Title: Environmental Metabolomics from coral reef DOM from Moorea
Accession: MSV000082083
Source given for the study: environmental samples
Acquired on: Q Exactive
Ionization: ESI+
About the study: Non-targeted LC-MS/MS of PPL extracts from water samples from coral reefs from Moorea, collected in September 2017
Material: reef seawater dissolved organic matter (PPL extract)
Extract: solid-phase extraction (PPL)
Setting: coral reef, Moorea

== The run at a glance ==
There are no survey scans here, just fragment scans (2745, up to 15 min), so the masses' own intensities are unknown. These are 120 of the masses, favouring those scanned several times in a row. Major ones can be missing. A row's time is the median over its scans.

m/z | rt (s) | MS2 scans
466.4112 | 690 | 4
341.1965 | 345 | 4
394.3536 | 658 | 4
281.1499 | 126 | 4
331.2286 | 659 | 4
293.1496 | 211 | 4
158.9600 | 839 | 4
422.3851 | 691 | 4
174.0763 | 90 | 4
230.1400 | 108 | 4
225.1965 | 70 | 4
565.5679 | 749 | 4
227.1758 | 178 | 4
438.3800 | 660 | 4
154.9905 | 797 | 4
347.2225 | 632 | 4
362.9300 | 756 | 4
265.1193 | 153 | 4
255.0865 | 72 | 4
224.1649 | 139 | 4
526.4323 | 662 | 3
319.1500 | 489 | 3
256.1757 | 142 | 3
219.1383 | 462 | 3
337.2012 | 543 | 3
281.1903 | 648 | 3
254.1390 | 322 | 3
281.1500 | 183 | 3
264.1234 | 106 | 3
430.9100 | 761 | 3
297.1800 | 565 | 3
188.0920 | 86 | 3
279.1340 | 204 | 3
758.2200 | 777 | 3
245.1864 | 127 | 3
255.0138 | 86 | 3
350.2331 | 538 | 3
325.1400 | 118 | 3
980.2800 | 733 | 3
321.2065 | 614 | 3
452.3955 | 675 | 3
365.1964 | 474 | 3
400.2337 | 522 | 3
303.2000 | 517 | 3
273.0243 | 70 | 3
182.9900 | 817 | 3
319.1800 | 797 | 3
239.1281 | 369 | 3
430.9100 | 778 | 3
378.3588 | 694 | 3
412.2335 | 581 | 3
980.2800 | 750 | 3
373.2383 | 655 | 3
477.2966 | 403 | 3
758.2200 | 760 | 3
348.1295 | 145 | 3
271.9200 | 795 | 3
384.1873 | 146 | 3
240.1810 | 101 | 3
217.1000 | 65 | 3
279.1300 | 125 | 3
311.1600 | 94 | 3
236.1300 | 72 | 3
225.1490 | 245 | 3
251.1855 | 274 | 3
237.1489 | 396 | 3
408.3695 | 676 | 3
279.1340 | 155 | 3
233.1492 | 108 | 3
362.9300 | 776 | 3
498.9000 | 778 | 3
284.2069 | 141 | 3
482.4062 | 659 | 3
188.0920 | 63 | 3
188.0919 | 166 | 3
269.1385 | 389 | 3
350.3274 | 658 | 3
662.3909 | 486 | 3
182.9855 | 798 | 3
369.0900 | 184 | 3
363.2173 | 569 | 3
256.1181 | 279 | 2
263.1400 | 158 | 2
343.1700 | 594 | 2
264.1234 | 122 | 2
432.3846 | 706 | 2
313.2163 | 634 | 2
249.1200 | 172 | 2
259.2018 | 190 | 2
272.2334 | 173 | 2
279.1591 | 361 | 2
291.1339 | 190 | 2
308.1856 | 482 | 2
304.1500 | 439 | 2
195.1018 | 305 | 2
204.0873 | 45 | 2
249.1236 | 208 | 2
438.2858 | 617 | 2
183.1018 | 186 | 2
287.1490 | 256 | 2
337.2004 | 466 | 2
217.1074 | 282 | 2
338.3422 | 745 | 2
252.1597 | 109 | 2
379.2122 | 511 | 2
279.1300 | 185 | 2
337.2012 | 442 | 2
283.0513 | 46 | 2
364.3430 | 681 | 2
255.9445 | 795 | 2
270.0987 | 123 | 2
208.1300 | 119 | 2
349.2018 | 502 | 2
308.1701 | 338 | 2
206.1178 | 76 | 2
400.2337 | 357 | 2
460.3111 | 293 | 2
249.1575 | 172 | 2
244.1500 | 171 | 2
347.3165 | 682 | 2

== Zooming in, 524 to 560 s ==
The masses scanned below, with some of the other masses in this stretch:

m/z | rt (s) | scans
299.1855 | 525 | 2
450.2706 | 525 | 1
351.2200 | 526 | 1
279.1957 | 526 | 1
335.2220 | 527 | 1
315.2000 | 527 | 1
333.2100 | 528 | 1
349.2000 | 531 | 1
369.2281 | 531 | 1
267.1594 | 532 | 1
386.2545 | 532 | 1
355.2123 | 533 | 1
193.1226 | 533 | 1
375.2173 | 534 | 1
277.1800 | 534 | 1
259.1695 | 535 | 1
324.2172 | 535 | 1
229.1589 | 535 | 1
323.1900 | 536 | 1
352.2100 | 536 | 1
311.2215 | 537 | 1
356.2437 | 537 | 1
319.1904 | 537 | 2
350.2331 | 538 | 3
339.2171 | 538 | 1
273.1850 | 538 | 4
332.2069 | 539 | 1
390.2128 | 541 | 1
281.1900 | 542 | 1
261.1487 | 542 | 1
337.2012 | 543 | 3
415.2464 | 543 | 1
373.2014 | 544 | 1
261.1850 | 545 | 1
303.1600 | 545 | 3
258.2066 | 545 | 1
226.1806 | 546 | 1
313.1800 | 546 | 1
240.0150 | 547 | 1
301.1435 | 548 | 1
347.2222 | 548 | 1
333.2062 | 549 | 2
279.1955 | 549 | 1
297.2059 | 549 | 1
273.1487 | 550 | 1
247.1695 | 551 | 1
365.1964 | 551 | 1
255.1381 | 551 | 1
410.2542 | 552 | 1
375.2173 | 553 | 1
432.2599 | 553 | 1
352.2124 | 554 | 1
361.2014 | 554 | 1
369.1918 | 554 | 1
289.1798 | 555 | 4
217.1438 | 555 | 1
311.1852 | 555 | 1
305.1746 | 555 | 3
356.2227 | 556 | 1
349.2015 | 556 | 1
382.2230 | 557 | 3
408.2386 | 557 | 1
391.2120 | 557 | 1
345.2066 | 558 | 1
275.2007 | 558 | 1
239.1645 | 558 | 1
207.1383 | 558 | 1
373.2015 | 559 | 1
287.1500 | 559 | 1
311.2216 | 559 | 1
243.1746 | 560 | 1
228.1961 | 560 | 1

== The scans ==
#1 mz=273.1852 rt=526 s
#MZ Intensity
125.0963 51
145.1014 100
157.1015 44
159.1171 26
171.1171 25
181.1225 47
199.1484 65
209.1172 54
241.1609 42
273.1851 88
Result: Ion formula C18H25O2+; adduct and structure open. Estimated probability 0.98.
Fragment ions:
m/z 273.1851 C18H25O2+ (precursor)
m/z 199.1484 C15H19+ (loss of C3H6O2)
m/z 181.1225 C11H17O2+ (loss of C7H8)
m/z 171.1171 C13H15+ (loss of C5H10O2)
m/z 159.1171 C12H15+ (loss of C6H10O2)
m/z 157.1015 C12H13+ (loss of C6H12O2)
m/z 125.0963 C8H13O+ (loss of C10H12O)

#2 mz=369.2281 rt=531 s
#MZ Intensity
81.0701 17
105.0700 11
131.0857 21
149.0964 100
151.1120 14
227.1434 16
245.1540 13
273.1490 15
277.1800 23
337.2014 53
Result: Tentatively Cc1cc(CCC(=O)OCCOCCOCCO)cc(C(C)(C)C)c1O (C20H32O6, [M+H]+). Estimated probability 0.58. Class: Benzene and substituted derivatives. This scan alone may not settle the call.
Possible structures for C20H32O6 [M+H]+ (probability):
Cc1cc(CCC(=O)OCCOCCOCCO)cc(C(C)(C)C)c1O, p=0.58
not listed, p=0.42
Fragment ions:
m/z 337.2014 C19H29O5+ (loss of CH4O)
m/z 277.1800 C17H25O3+ (loss of C3H8O3)
m/z 273.1490 C17H21O3+
m/z 151.1120 C10H15O+
m/z 149.0964 C10H13O+
m/z 105.0700 C8H9+
m/z 81.0701 C6H9+

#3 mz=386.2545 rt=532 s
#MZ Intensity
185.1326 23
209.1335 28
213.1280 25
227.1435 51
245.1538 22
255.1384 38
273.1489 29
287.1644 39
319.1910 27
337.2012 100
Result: Elutes with scan 2, and together they fit one molecule, C20H32O6, as [M+H]+ there and [M+NH4]+ here. So this ion is probably C20H36NO6+.
Fragment ions:
m/z 337.2012 C19H29O5+
m/z 319.1910 C19H27O4+
m/z 287.1644 C18H23O3+
m/z 273.1489 C17H21O3+
m/z 255.1384 C17H19O2+
m/z 209.1335 C16H17+
m/z 185.1326 C14H17+

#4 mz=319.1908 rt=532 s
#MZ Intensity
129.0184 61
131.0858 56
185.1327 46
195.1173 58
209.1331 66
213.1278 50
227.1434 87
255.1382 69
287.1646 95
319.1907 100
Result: Ion formula C19H27O4+; adduct and structure open. Estimated probability 0.99.
Fragment ions:
m/z 319.1907 C19H27O4+ (precursor)
m/z 287.1646 C18H23O3+ (loss of CH4O)
m/z 255.1382 C17H19O2+
m/z 227.1434 C16H19O+ (loss of C3H8O3)
m/z 213.1278 C15H17O+ (loss of C4H10O3)
m/z 209.1331 C16H17+
m/z 185.1327 C14H17+ (loss of C5H10O4)
m/z 129.0184 C5H5O4+ (loss of C14H22)

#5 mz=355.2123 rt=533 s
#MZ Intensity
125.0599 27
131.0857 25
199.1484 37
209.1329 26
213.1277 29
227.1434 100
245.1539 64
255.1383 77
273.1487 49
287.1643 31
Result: Ion C19H31O6+, likely [M+H]+ of C19H30O6; structure open. Estimated probability 0.95.
Fragment ions:
m/z 287.1643 C18H23O3+
m/z 273.1487 C17H21O3+
m/z 255.1383 C17H19O2+
m/z 245.1539 C16H21O2+
m/z 227.1434 C16H19O+
m/z 209.1329 C16H17+
m/z 125.0599 C7H9O2+

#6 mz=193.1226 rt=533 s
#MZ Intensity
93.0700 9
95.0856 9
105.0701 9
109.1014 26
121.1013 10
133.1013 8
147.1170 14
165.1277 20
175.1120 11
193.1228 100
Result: Ion formula C12H17O2+; adduct and structure open. Estimated probability 1.00.
Fragment ions:
m/z 193.1228 C12H17O2+ (precursor)
m/z 175.1120 C12H15O+ (loss of H2O)
m/z 165.1277 C11H17O+ (loss of CO)
m/z 147.1170 C11H15+ (loss of CH2O2)
m/z 133.1013 C10H13+ (loss of C2H4O2)
m/z 121.1013 C9H13+ (loss of C3H4O2)
m/z 109.1014 C8H13+ (loss of C4H4O2)
m/z 105.0701 C8H9+ (loss of C4H8O2)
m/z 95.0856 C7H11+ (loss of C5H6O2)
m/z 93.0700 C7H9+ (loss of C5H8O2)

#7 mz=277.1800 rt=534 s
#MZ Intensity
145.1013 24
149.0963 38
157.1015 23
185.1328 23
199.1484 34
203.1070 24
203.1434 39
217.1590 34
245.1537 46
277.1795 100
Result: Ion formula C17H25O3+; adduct and structure open. Estimated probability 1.00.
Fragment ions:
m/z 277.1795 C17H25O3+ (precursor)
m/z 245.1537 C16H21O2+ (loss of CH4O)
m/z 217.1590 C15H21O+ (loss of C2H4O2)
m/z 203.1434 C14H19O+ (loss of C3H6O2)
m/z 203.1070 C13H15O2+ (loss of C4H10O)
m/z 199.1484 C15H19+ (loss of C2H6O3)
m/z 185.1328 C14H17+ (loss of C3H8O3)
m/z 157.1015 C12H13+ (loss of C5H12O3)
m/z 149.0963 C10H13O+ (loss of C7H12O2)

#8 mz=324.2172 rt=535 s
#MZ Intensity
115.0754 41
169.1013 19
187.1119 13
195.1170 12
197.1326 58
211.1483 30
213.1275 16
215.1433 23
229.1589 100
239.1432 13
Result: Ion formula C18H30NO4+; adduct and structure open. Estimated probability 1.00.
Fragment ions:
m/z 239.1432 C17H19O+
m/z 229.1589 C16H21O+
m/z 215.1433 C15H19O+
m/z 213.1275 C15H17O+
m/z 211.1483 C16H19+
m/z 197.1326 C15H17+
m/z 195.1170 C15H15+
m/z 169.1013 C13H13+
m/z 115.0754 C6H11O2+

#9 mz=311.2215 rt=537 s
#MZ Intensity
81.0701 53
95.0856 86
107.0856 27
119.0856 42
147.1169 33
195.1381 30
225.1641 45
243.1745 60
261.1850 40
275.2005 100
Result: Ion formula C18H31O4+; adduct and structure open. Estimated probability 0.91.
Fragment ions:
m/z 275.2005 C18H27O2+ (loss of 2 H2O)
m/z 261.1850 C17H25O2+
m/z 243.1745 C17H23O+
m/z 225.1641 C17H21+
m/z 195.1381 C12H19O2+ (loss of C6H12O2)
m/z 147.1169 C11H15+ (loss of C7H16O4)
m/z 119.0856 C9H11+ (loss of C9H20O4)
m/z 107.0856 C8H11+
m/z 95.0856 C7H11+
m/z 81.0701 C6H9+

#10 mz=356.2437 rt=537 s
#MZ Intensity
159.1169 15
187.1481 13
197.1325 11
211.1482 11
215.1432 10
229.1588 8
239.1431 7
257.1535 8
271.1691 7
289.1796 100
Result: Ion C19H34NO5+, likely [M+NH4]+ of C19H30O5; structure open. Estimated probability 0.99.
Fragment ions:
m/z 289.1796 C18H25O3+
m/z 271.1691 C18H23O2+
m/z 257.1535 C17H21O2+
m/z 239.1431 C17H19O+
m/z 229.1588 C16H21O+
m/z 211.1482 C16H19+
m/z 187.1481 C14H19+
m/z 159.1169 C12H15+

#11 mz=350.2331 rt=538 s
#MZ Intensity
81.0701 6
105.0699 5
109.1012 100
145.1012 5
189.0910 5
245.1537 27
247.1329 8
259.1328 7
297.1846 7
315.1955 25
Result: Ion formula C20H32NO4+; adduct and structure open. Estimated probability 1.00.
Fragment ions:
m/z 315.1955 C20H27O3+ (loss of H2O + NH3)
m/z 297.1846 C20H25O2+ (loss of 2 H2O + NH3)
m/z 247.1329 C15H19O3+ (loss of C5H13NO)
m/z 245.1537 C16H21O2+ (loss of C4H11NO2)
m/z 189.0910 C12H13O2+ (loss of C8H19NO2)
m/z 109.1012 C8H13+
m/z 105.0699 C8H9+
m/z 81.0701 C6H9+

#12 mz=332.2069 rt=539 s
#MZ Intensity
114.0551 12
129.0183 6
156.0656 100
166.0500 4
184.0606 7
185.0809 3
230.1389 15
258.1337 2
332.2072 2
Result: Ion C16H30NO6+, likely [M+H]+ of C16H29NO6; structure open. Estimated probability 0.98.
Fragment ions:
m/z 332.2072 C16H30NO6+ (precursor)
m/z 230.1389 C11H20NO4+ (loss of C5H10O2)
m/z 156.0656 C7H10NO3+ (loss of C9H20O3)
m/z 129.0183 C5H5O4+
m/z 114.0551 C5H8NO2+

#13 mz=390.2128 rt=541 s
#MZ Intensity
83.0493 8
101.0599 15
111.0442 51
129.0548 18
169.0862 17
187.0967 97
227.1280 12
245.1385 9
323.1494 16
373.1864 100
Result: Ion formula C18H32NO8+; adduct and structure open. Estimated probability 1.00. Class: Carboxylic acids and derivatives.
Fragment ions:
m/z 373.1864 C18H29O8+ (loss of NH3)
m/z 323.1494 C17H23O6+
m/z 245.1385 C12H21O5+ (loss of C6H11NO3)
m/z 227.1280 C12H19O4+ (loss of C6H13NO4)
m/z 187.0967 C9H15O4+
m/z 169.0862 C9H13O3+
m/z 129.0548 C6H9O3+
m/z 111.0442 C6H7O2+
m/z 101.0599 C5H9O2+
m/z 83.0493 C5H7O+

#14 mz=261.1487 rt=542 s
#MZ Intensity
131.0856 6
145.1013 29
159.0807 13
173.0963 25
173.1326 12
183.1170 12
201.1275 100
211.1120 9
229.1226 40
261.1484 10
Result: Ion formula C16H21O3+; adduct and structure open. Estimated probability 1.00.
Fragment ions:
m/z 261.1484 C16H21O3+ (precursor)
m/z 229.1226 C15H17O2+ (loss of CH4O)
m/z 211.1120 C15H15O+
m/z 201.1275 C14H17O+ (loss of C2H4O2)
m/z 183.1170 C14H15+ (loss of C2H6O3)
m/z 173.1326 C13H17+ (loss of C3H4O3)
m/z 173.0963 C12H13O+ (loss of C4H8O2)
m/z 159.0807 C11H11O+ (loss of C5H10O2)

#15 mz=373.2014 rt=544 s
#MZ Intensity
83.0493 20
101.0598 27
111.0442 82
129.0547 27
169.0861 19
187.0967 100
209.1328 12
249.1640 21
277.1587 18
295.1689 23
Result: Ion formula C22H29O5+; adduct and structure open. Estimated probability 0.94.
Fragment ions:
m/z 295.1689 C20H23O2+ (loss of C2H6O3)
m/z 277.1587 C20H21O+
m/z 249.1640 C19H21+ (loss of C3H8O5)
m/z 209.1328 C16H17+ (loss of C6H12O5)
m/z 187.0967 C9H15O4+ (loss of C13H14O)
m/z 169.0861 C9H13O3+
m/z 129.0547 C6H9O3+
m/z 111.0442 C6H7O2+
m/z 101.0598 C5H9O2+
m/z 83.0493 C5H7O+

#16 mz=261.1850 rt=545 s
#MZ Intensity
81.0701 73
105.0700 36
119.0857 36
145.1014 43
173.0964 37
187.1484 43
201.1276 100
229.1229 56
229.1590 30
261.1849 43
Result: Ion formula C17H25O2+; adduct and structure open. Estimated probability 1.00.
Fragment ions:
m/z 261.1849 C17H25O2+ (precursor)
m/z 229.1590 C16H21O+ (loss of CH4O)
m/z 201.1276 C14H17O+ (loss of C3H8O)
m/z 187.1484 C14H19+ (loss of C3H6O2)
m/z 173.0964 C12H13O+ (loss of C5H12O)
m/z 119.0857 C9H11+ (loss of C8H14O2)
m/z 105.0700 C8H9+ (loss of C9H16O2)
m/z 81.0701 C6H9+ (loss of C11H16O2)

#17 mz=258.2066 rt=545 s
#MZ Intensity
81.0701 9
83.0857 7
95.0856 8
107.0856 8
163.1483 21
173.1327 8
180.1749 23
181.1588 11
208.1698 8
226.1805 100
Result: Ion formula C14H28NO3+; adduct and structure open. Estimated probability 1.00. Class: Fatty Acyls.
Fragment ions:
m/z 226.1805 C13H24NO2+ (loss of CH4O)
m/z 208.1698 C13H22NO+
m/z 181.1588 C12H21O+ (loss of C2H7NO2)
m/z 180.1749 C12H22N+ (loss of C2H6O3)
m/z 173.1327 C13H17+
m/z 163.1483 C12H19+
m/z 107.0856 C8H11+
m/z 95.0856 C7H11+ (loss of C7H17NO3)
m/z 83.0857 C6H11+ (loss of C8H17NO3)
m/z 81.0701 C6H9+ (loss of C8H19NO3)

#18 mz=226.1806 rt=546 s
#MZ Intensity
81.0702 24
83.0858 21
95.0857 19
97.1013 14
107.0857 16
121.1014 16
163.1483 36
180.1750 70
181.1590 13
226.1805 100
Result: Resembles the [M+H-H2O]+ spectrum of Brassylic acid (O=C(O)CCCCCCCCCCCC(=O)O, m/z 227.1642); the precursor differs by +HN -O. That gives C13H24NO2+. Likely change: O replaced by NH (such as acid to amide). The scaffold is a hypothesis.
Fragment ions:
m/z 226.1805 C13H24NO2+ (precursor)
m/z 181.1590 C12H21O+ (loss of CH3NO)
m/z 180.1750 C12H22N+ (loss of CH2O2)
m/z 163.1483 C12H19+ (loss of CH5NO2)
m/z 121.1014 C9H13+ (loss of C4H11NO2)
m/z 107.0857 C8H11+ (loss of C5H13NO2)
m/z 97.1013 C7H13+ (loss of C6H11NO2)
m/z 95.0857 C7H11+ (loss of C6H13NO2)
m/z 83.0858 C6H11+ (loss of C7H13NO2)
m/z 81.0702 C6H9+ (loss of C7H15NO2)

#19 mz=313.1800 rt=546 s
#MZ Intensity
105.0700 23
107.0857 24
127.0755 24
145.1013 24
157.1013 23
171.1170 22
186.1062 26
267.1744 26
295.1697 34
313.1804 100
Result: Ion formula C20H25O3+; adduct and structure open. Estimated probability 0.99.
Fragment ions:
m/z 313.1804 C20H25O3+ (precursor)
m/z 295.1697 C20H23O2+ (loss of H2O)
m/z 267.1744 C19H23O+ (loss of CH2O2)
m/z 171.1170 C13H15+ (loss of C7H10O3)
m/z 157.1013 C12H13+ (loss of C8H12O3)
m/z 127.0755 C7H11O2+ (loss of C13H14O)
m/z 107.0857 C8H11+
m/z 105.0700 C8H9+

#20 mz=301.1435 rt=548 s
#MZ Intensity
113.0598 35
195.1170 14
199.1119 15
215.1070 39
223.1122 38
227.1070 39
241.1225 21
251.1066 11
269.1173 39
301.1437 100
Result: Ion formula C18H21O4+; adduct and structure open. Estimated probability 0.97.
Fragment ions:
m/z 301.1437 C18H21O4+ (precursor)
m/z 269.1173 C17H17O3+ (loss of CH4O)
m/z 251.1066 C17H15O2+
m/z 241.1225 C16H17O2+ (loss of C2H4O2)
m/z 227.1070 C15H15O2+ (loss of C3H6O2)
m/z 223.1122 C16H15O+ (loss of C2H6O3)
m/z 215.1070 C14H15O2+ (loss of C4H6O2)
m/z 199.1119 C14H15O+ (loss of C4H6O3)
m/z 195.1170 C15H15+ (loss of C3H6O4)
m/z 113.0598 C6H9O2+ (loss of C12H12O2)

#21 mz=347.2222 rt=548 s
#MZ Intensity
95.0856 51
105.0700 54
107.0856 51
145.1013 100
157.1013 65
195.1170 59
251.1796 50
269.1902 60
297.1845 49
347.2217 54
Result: Ion formula C21H31O4+; adduct and structure open. Estimated probability 1.00.
Fragment ions:
m/z 347.2217 C21H31O4+ (precursor)
m/z 297.1845 C20H25O2+
m/z 269.1902 C19H25O+ (loss of C2H6O3)
m/z 251.1796 C19H23+
m/z 157.1013 C12H13+ (loss of C9H18O4)
m/z 107.0856 C8H11+
m/z 105.0700 C8H9+
m/z 95.0856 C7H11+

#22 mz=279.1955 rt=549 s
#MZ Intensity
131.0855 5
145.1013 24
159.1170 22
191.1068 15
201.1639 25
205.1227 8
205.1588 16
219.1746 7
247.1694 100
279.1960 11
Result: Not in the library, but it fragments like Methyl jasmonate (CCC=CCC1C(=O)CCC1CC(=O)OC) offset by +54.0470 = +C4H6. That gives C17H26O3 ([M+H]+). The link is tentative.
Fragment ions:
m/z 279.1960 C17H27O3+ (precursor)
m/z 247.1694 C16H23O2+ (loss of CH4O)
m/z 219.1746 C15H23O+ (loss of C2H4O2)
m/z 205.1588 C14H21O+ (loss of C3H6O2)
m/z 205.1227 C13H17O2+ (loss of C4H10O)
m/z 201.1639 C15H21+ (loss of C2H6O3)
m/z 191.1068 C12H15O2+ (loss of C5H12O)
m/z 159.1170 C12H15+ (loss of C5H12O3)

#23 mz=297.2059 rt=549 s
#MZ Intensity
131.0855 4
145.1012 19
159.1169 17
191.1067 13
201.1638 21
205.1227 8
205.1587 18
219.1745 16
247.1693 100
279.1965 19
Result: Ion formula C17H29O4+; adduct and structure open. Estimated probability 1.00.
Fragment ions:
m/z 279.1965 C17H27O3+ (loss of H2O)
m/z 247.1693 C16H23O2+
m/z 219.1745 C15H23O+ (loss of C2H6O3)
m/z 205.1587 C14H21O+ (loss of C3H8O3)
m/z 201.1638 C15H21+
m/z 159.1169 C12H15+

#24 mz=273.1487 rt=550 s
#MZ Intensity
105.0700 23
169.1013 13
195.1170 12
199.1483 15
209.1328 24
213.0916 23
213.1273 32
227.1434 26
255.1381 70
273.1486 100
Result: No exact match. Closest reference: a known compound, C=C1C(=O)OC2C1CCC(C)C(CCC(=O)O)C2(C)O ([M+H-2H2O]+ 247.1329), shifted by +26.0157 (+C2H2). Ion formula C17H21O3+. Treat the relationship as a lead only.
Fragment ions:
m/z 273.1486 C17H21O3+ (precursor)
m/z 255.1381 C17H19O2+ (loss of H2O)
m/z 227.1434 C16H19O+ (loss of CH2O2)
m/z 213.1273 C15H17O+ (loss of C2H4O2)
m/z 213.0916 C14H13O2+ (loss of C3H8O)
m/z 209.1328 C16H17+ (loss of CH2O2 + H2O)
m/z 199.1483 C15H19+ (loss of C2H2O3)
m/z 195.1170 C15H15+ (loss of C2H6O3)
m/z 169.1013 C13H13+ (loss of C4H8O3)
m/z 105.0700 C8H9+ (loss of C9H12O3)

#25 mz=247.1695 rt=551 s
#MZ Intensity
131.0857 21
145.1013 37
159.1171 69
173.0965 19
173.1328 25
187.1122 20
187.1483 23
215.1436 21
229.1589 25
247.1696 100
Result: Ion formula C16H23O2+; adduct and structure open. Estimated probability 1.00.
Fragment ions:
m/z 247.1696 C16H23O2+ (precursor)
m/z 229.1589 C16H21O+ (loss of H2O)
m/z 215.1436 C15H19O+ (loss of CH4O)
m/z 187.1483 C14H19+ (loss of C2H4O2)
m/z 187.1122 C13H15O+ (loss of C3H8O)
m/z 173.1328 C13H17+ (loss of C3H6O2)
m/z 173.0965 C12H13O+ (loss of C4H10O)
m/z 159.1171 C12H15+ (loss of C4H8O2)

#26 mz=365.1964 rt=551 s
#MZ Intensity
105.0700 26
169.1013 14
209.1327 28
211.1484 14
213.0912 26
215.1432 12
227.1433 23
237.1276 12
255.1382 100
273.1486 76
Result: Ion C20H29O6+, likely [M+H]+ of C20H28O6; structure open. Estimated probability 0.98.
Fragment ions:
m/z 273.1486 C17H21O3+ (loss of C3H8O3)
m/z 255.1382 C17H19O2+
m/z 237.1276 C17H17O+
m/z 227.1433 C16H19O+ (loss of C4H10O5)
m/z 215.1432 C15H19O+ (loss of C5H10O5)
m/z 211.1484 C16H19+ (loss of C4H10O6)
m/z 169.1013 C13H13+ (loss of C7H16O6)
m/z 105.0700 C8H9+

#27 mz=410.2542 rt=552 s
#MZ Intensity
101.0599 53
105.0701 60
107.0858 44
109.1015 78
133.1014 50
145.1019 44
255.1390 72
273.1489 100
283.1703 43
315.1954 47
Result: Ion C22H36NO6+, likely [M+NH4]+ of C22H32O6; structure open. Estimated probability 0.94.
Fragment ions:
m/z 315.1954 C20H27O3+
m/z 283.1703 C19H23O2+
m/z 133.1014 C10H13+
m/z 109.1015 C8H13+
m/z 107.0858 C8H11+
m/z 105.0701 C8H9+
m/z 101.0599 C5H9O2+

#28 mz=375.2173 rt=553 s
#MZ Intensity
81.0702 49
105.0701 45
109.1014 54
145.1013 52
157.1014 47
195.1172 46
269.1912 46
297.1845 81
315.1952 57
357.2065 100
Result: Ion formula C22H31O5+; adduct and structure open. Estimated probability 1.00.
Fragment ions:
m/z 357.2065 C22H29O4+ (loss of H2O)
m/z 315.1952 C20H27O3+ (loss of C2H4O2)
m/z 297.1845 C20H25O2+ (loss of C2H6O3)
m/z 269.1912 C19H25O+ (loss of C3H6O4)
m/z 195.1172 C15H15+ (loss of C7H16O5)
m/z 157.1014 C12H13+
m/z 109.1014 C8H13+
m/z 105.0701 C8H9+
m/z 81.0702 C6H9+

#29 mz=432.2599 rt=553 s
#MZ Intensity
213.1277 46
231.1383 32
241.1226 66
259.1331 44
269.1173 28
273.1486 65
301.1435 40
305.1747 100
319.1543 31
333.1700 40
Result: Ion C21H38NO8+, likely [M+NH4]+ of C21H34O8; structure open. Estimated probability 0.96.
Fragment ions:
m/z 333.1700 C19H25O5+
m/z 319.1543 C18H23O5+
m/z 305.1747 C18H25O4+
m/z 301.1435 C18H21O4+
m/z 231.1383 C15H19O2+
m/z 213.1277 C15H17O+

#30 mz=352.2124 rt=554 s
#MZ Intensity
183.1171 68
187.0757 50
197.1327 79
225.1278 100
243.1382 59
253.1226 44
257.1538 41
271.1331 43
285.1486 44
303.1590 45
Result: Ion C19H30NO5+, likely [M+NH4]+ of C19H26O5; structure open. Estimated probability 1.00.
Fragment ions:
m/z 303.1590 C18H23O4+
m/z 285.1486 C18H21O3+
m/z 271.1331 C17H19O3+
m/z 257.1538 C17H21O2+
m/z 253.1226 C17H17O2+
m/z 243.1382 C16H19O2+
m/z 225.1278 C16H17O+
m/z 187.0757 C12H11O2+
m/z 183.1171 C14H15+

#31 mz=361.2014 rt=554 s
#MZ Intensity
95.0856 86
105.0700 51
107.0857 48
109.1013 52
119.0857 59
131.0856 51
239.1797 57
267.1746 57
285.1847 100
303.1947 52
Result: Ion formula C21H29O5+; adduct and structure open. Estimated probability 1.00.
Fragment ions:
m/z 285.1847 C19H25O2+ (loss of C2H4O3)
m/z 267.1746 C19H23O+ (loss of C2H6O4)
m/z 239.1797 C18H23+ (loss of C3H6O5)
m/z 119.0857 C9H11+
m/z 109.1013 C8H13+
m/z 107.0857 C8H11+
m/z 105.0700 C8H9+
m/z 95.0856 C7H11+

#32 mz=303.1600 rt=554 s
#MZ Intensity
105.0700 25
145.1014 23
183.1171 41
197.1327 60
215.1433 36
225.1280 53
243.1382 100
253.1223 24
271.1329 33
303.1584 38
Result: Ion formula C18H23O4+; adduct and structure open. Estimated probability 0.97.
Fragment ions:
m/z 303.1584 C18H23O4+ (precursor)
m/z 271.1329 C17H19O3+ (loss of CH4O)
m/z 253.1223 C17H17O2+
m/z 243.1382 C16H19O2+ (loss of C2H4O2)
m/z 225.1280 C16H17O+ (loss of C2H6O3)
m/z 215.1433 C15H19O+ (loss of C3H4O3)
m/z 197.1327 C15H17+ (loss of C3H6O4)
m/z 183.1171 C14H15+ (loss of C4H8O4)
m/z 105.0700 C8H9+ (loss of C10H14O4)

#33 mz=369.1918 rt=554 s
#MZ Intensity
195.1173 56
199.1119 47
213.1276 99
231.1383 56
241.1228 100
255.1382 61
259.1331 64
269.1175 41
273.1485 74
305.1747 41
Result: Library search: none. Candidate ion formulas, none certain: C19H29O7+, score 0.52. Assuming C19H29O7+: assigned ions: 305.1747 C18H25O4+, 273.1485 C17H21O3+, 269.1175 C17H17O3+, 259.1331 C16H19O3+, 255.1382 C17H19O2+, 241.1228 C16H17O2+, 231.1383 C15H19O2+, 199.1119 C14H15O+, 195.1173 C15H15+. Neutral losses: CH2O2 + H2O to 305.1747.

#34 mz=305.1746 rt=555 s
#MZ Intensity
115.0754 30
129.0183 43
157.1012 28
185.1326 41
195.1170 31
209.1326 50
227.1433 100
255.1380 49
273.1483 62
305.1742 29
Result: Ion formula C18H25O4+; adduct and structure open. Estimated probability 1.00.
Fragment ions:
m/z 305.1742 C18H25O4+ (precursor)
m/z 273.1483 C17H21O3+ (loss of CH4O)
m/z 255.1380 C17H19O2+
m/z 227.1433 C16H19O+ (loss of C2H6O3)
m/z 209.1326 C16H17+
m/z 195.1170 C15H15+
m/z 185.1326 C14H17+ (loss of C4H8O4)
m/z 157.1012 C12H13+ (loss of C6H12O4)
m/z 129.0183 C5H5O4+ (loss of C13H20)
m/z 115.0754 C6H11O2+ (loss of C12H14O2)

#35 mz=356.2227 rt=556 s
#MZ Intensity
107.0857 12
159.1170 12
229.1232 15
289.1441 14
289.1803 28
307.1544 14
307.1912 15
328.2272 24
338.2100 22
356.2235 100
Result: Tentative composition C22H30NO3+. Estimated probability 0.79.
Fragment ions:
m/z 356.2235 C22H30NO3+ (precursor)
m/z 328.2272 C21H30NO2+ (loss of CO)
m/z 289.1803 C18H25O3+ (loss of C4H5N)
m/z 229.1232 C15H17O2+ (loss of C7H13NO)
m/z 159.1170 C12H15+ (loss of C10H15NO3)
m/z 107.0857 C8H11+

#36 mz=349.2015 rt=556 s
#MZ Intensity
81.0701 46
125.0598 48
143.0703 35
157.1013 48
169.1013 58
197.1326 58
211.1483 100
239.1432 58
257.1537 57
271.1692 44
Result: Ion formula C20H29O5+; adduct and structure open. Estimated probability 1.00.
Fragment ions:
m/z 271.1692 C18H23O2+ (loss of C2H6O3)
m/z 257.1537 C17H21O2+ (loss of C3H8O3)
m/z 239.1432 C17H19O+
m/z 211.1483 C16H19+ (loss of C4H10O5)
m/z 197.1326 C15H17+ (loss of C5H12O5)
m/z 169.1013 C13H13+ (loss of C7H16O5)
m/z 157.1013 C12H13+ (loss of C8H16O5)
m/z 143.0703 C7H11O3+
m/z 125.0598 C7H9O2+
m/z 81.0701 C6H9+

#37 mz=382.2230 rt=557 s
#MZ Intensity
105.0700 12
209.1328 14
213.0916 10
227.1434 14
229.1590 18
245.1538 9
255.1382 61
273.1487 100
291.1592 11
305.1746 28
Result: Ion C20H32NO6+, likely [M+NH4]+ of C20H28O6; structure open. Estimated probability 0.99.
Fragment ions:
m/z 305.1746 C18H25O4+ (loss of C2H7NO2)
m/z 291.1592 C17H23O4+ (loss of C3H9NO2)
m/z 273.1487 C17H21O3+
m/z 255.1382 C17H19O2+
m/z 245.1538 C16H21O2+ (loss of C4H11NO4)
m/z 229.1590 C16H21O+ (loss of C4H11NO5)
m/z 209.1328 C16H17+
m/z 105.0700 C8H9+

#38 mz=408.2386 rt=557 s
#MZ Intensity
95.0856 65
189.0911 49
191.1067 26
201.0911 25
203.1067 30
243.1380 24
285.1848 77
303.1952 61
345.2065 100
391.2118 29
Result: Ion C22H34NO6+, likely [M+NH4]+ of C22H30O6; structure open. Estimated probability 0.98.
Fragment ions:
m/z 391.2118 C22H31O6+ (loss of NH3)
m/z 345.2065 C21H29O4+ (loss of CH5NO2)
m/z 303.1952 C19H27O3+ (loss of C3H7NO3)
m/z 285.1848 C19H25O2+ (loss of C3H9NO4)
m/z 243.1380 C16H19O2+ (loss of C6H15NO4)
m/z 203.1067 C13H15O2+
m/z 201.0911 C13H13O2+
m/z 191.1067 C12H15O2+
m/z 189.0911 C12H13O2+
m/z 95.0856 C7H11+

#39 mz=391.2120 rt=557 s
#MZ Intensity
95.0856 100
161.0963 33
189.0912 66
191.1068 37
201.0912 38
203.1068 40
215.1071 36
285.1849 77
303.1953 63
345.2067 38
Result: Elutes with scan 38, and the two masses fit one molecule, C22H30O6, as [M+NH4]+ there and [M+H]+ here. That would make the ion C22H31O6+.
Fragment ions:
m/z 345.2067 C21H29O4+ (loss of CH2O2)
m/z 303.1953 C19H27O3+ (loss of C3H4O3)
m/z 285.1849 C19H25O2+ (loss of C3H6O4)
m/z 215.1071 C14H15O2+ (loss of C8H16O4)
m/z 203.1068 C13H15O2+ (loss of C9H16O4)
m/z 201.0912 C13H13O2+ (loss of C9H18O4)
m/z 191.1068 C12H15O2+
m/z 189.0912 C12H13O2+
m/z 161.0963 C11H13O+
m/z 95.0856 C7H11+

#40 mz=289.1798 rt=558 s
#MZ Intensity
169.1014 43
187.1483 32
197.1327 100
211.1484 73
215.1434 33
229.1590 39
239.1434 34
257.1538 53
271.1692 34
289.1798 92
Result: Ion formula C18H25O3+; adduct and structure open. Estimated probability 1.00.
Fragment ions:
m/z 289.1798 C18H25O3+ (precursor)
m/z 271.1692 C18H23O2+ (loss of H2O)
m/z 257.1538 C17H21O2+ (loss of CH4O)
m/z 239.1434 C17H19O+
m/z 229.1590 C16H21O+ (loss of C2H4O2)
m/z 215.1434 C15H19O+ (loss of C3H6O2)
m/z 211.1484 C16H19+ (loss of C2H6O3)
m/z 197.1327 C15H17+ (loss of C3H8O3)
m/z 187.1483 C14H19+ (loss of C4H6O3)
m/z 169.1014 C13H13+ (loss of C5H12O3)

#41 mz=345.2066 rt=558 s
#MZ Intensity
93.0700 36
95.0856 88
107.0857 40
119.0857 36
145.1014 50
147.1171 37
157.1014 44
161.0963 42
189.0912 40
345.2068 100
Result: Ion formula C21H29O4+; adduct and structure open. Estimated probability 1.00.
Fragment ions:
m/z 345.2068 C21H29O4+ (precursor)
m/z 189.0912 C12H13O2+ (loss of C9H16O2)
m/z 161.0963 C11H13O+ (loss of C10H16O3)
m/z 157.1014 C12H13+ (loss of C9H16O4)
m/z 147.1171 C11H15+ (loss of C10H14O4)
m/z 119.0857 C9H11+
m/z 107.0857 C8H11+
m/z 95.0856 C7H11+
m/z 93.0700 C7H9+

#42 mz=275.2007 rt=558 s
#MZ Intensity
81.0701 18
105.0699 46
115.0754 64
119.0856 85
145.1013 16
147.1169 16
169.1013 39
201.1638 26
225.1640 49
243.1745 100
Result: Ion formula C18H27O2+; adduct and structure open. Estimated probability 1.00.
Fragment ions:
m/z 243.1745 C17H23O+ (loss of CH4O)
m/z 225.1640 C17H21+
m/z 201.1638 C15H21+ (loss of C3H6O2)
m/z 147.1169 C11H15+ (loss of C7H12O2)
m/z 119.0856 C9H11+ (loss of C9H16O2)
m/z 115.0754 C6H11O2+ (loss of C12H16)
m/z 105.0699 C8H9+ (loss of C10H18O2)
m/z 81.0701 C6H9+ (loss of C12H18O2)

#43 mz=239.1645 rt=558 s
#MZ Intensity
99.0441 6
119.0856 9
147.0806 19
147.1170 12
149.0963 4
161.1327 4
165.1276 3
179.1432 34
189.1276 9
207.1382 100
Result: Ion C14H23O3+, likely [M+H]+ of C14H22O3; structure open. Estimated probability 0.95.
Fragment ions:
m/z 207.1382 C13H19O2+ (loss of CH4O)
m/z 189.1276 C13H17O+
m/z 179.1432 C12H19O+ (loss of C2H4O2)
m/z 161.1327 C12H17+ (loss of C2H6O3)
m/z 147.1170 C11H15+ (loss of C3H8O3)
m/z 119.0856 C9H11+ (loss of C5H12O3)
m/z 99.0441 C5H7O2+ (loss of C9H16O)

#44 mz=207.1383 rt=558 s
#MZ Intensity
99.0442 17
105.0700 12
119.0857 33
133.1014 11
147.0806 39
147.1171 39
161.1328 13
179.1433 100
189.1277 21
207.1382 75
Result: Ion formula C13H19O2+; adduct and structure open. Estimated probability 1.00.
Fragment ions:
m/z 207.1382 C13H19O2+ (precursor)
m/z 189.1277 C13H17O+ (loss of H2O)
m/z 179.1433 C12H19O+ (loss of CO)
m/z 161.1328 C12H17+ (loss of CH2O2)
m/z 147.1171 C11H15+ (loss of C2H4O2)
m/z 147.0806 C10H11O+ (loss of C3H8O)
m/z 133.1014 C10H13+ (loss of C3H6O2)
m/z 119.0857 C9H11+ (loss of C4H8O2)
m/z 105.0700 C8H9+ (loss of C5H10O2)
m/z 99.0442 C5H7O2+ (loss of C8H12)

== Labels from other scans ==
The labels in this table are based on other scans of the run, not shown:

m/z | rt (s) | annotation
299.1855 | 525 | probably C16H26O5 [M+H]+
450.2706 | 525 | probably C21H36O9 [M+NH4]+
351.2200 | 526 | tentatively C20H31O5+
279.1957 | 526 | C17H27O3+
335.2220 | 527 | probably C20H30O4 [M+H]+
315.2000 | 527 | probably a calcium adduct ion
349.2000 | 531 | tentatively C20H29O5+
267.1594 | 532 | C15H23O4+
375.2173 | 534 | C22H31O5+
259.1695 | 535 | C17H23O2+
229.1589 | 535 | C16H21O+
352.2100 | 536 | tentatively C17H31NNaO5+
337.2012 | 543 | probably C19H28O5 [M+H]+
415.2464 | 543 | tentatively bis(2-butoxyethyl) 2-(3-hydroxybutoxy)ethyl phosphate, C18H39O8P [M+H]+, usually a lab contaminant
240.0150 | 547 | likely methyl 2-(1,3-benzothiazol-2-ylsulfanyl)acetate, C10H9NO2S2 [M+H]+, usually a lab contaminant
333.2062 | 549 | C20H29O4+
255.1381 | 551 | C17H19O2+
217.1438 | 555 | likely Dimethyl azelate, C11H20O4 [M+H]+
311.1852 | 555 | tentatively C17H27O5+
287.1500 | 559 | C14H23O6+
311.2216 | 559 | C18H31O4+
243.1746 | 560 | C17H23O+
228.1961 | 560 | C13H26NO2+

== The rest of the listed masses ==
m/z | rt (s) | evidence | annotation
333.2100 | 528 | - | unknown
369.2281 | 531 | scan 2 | tentatively Cc1cc(CCC(=O)OCCOCCOCCO)cc(C(C)(C)C)c1O, C20H32O6 [M+H]+, usually a lab contaminant
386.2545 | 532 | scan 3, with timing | probably [M+NH4]+ of the molecule that gives 369.2281 (tentatively Cc1cc(CCC(=O)OCCOCCOCCO)cc(C(C)(C)C)c1O), usually a lab contaminant
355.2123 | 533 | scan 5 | probably C19H30O6 [M+H]+
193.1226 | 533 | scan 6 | C12H17O2+
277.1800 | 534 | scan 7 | C17H25O3+
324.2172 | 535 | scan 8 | C18H30NO4+
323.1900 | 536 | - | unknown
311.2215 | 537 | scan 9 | C18H31O4+
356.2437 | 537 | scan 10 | probably C19H30O5 [M+NH4]+
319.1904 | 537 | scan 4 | C19H27O4+
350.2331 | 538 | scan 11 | C20H32NO4+
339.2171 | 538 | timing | probably [M+H]+ of the molecule that gives 356.2437 (C19H30O5)
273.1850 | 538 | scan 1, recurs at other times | C18H25O2+ (perhaps background, or a peak's tail)
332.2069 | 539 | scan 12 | probably C16H29NO6 [M+H]+
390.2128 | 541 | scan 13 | C18H32NO8+
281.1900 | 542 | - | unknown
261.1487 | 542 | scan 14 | C16H21O3+
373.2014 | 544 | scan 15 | C22H29O5+
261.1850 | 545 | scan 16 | C17H25O2+
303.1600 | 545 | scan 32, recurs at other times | C18H23O4+ (perhaps background, or a peak's tail)
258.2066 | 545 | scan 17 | C14H28NO3+
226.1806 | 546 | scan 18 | C13H24NO2+
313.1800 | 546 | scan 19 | C20H25O3+
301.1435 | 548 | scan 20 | C18H21O4+
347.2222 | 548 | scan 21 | C21H31O4+
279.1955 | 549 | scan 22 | probably C17H26O3 [M+H]+
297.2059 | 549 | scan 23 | C17H29O4+
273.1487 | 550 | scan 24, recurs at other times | C17H21O3+ (perhaps background, or a peak's tail)
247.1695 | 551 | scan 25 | C16H23O2+
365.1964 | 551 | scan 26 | probably C20H28O6 [M+H]+
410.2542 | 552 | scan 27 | probably C22H32O6 [M+NH4]+
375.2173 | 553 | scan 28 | C22H31O5+
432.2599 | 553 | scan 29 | probably C21H34O8 [M+NH4]+
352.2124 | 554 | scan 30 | probably C19H26O5 [M+NH4]+
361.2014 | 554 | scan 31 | C21H29O5+
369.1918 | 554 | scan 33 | unknown
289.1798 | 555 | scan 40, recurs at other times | C18H25O3+ (perhaps background, or a peak's tail)
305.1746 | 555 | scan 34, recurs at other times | C18H25O4+ (perhaps background, or a peak's tail)
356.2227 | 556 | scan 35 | tentatively C22H30NO3+
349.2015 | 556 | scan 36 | C20H29O5+
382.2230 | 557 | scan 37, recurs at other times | probably C20H28O6 [M+NH4]+ (perhaps background, or a peak's tail)
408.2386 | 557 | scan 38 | probably C22H30O6 [M+NH4]+
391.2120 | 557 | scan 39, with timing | probably [M+H]+ of the molecule that gives 408.2386 (C22H30O6)
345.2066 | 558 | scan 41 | C21H29O4+
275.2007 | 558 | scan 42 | C18H27O2+
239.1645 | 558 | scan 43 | probably C14H22O3 [M+H]+
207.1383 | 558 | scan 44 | C13H19O2+
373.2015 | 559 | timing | probably [M+H-H2O]+ of the molecule that gives 408.2386 (C22H30O6)

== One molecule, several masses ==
- At 531 s, 2 masses probably come from one molecule, tentatively Cc1cc(CCC(=O)OCCOCCOCCO)cc(C(C)(C)C)c1O (C20H32O6), usually a lab contaminant: 369.2281 [M+H]+ and 386.2545 [M+NH4]+.
- At 537 s, 2 masses probably come from one molecule, C19H30O5: 356.2437 [M+NH4]+ and 339.2171 [M+H]+.
- At 557 s, 3 masses probably come from one molecule, C22H30O6: 408.2386 [M+NH4]+, 391.2120 [M+H]+ and 373.2015 [M+H-H2O]+.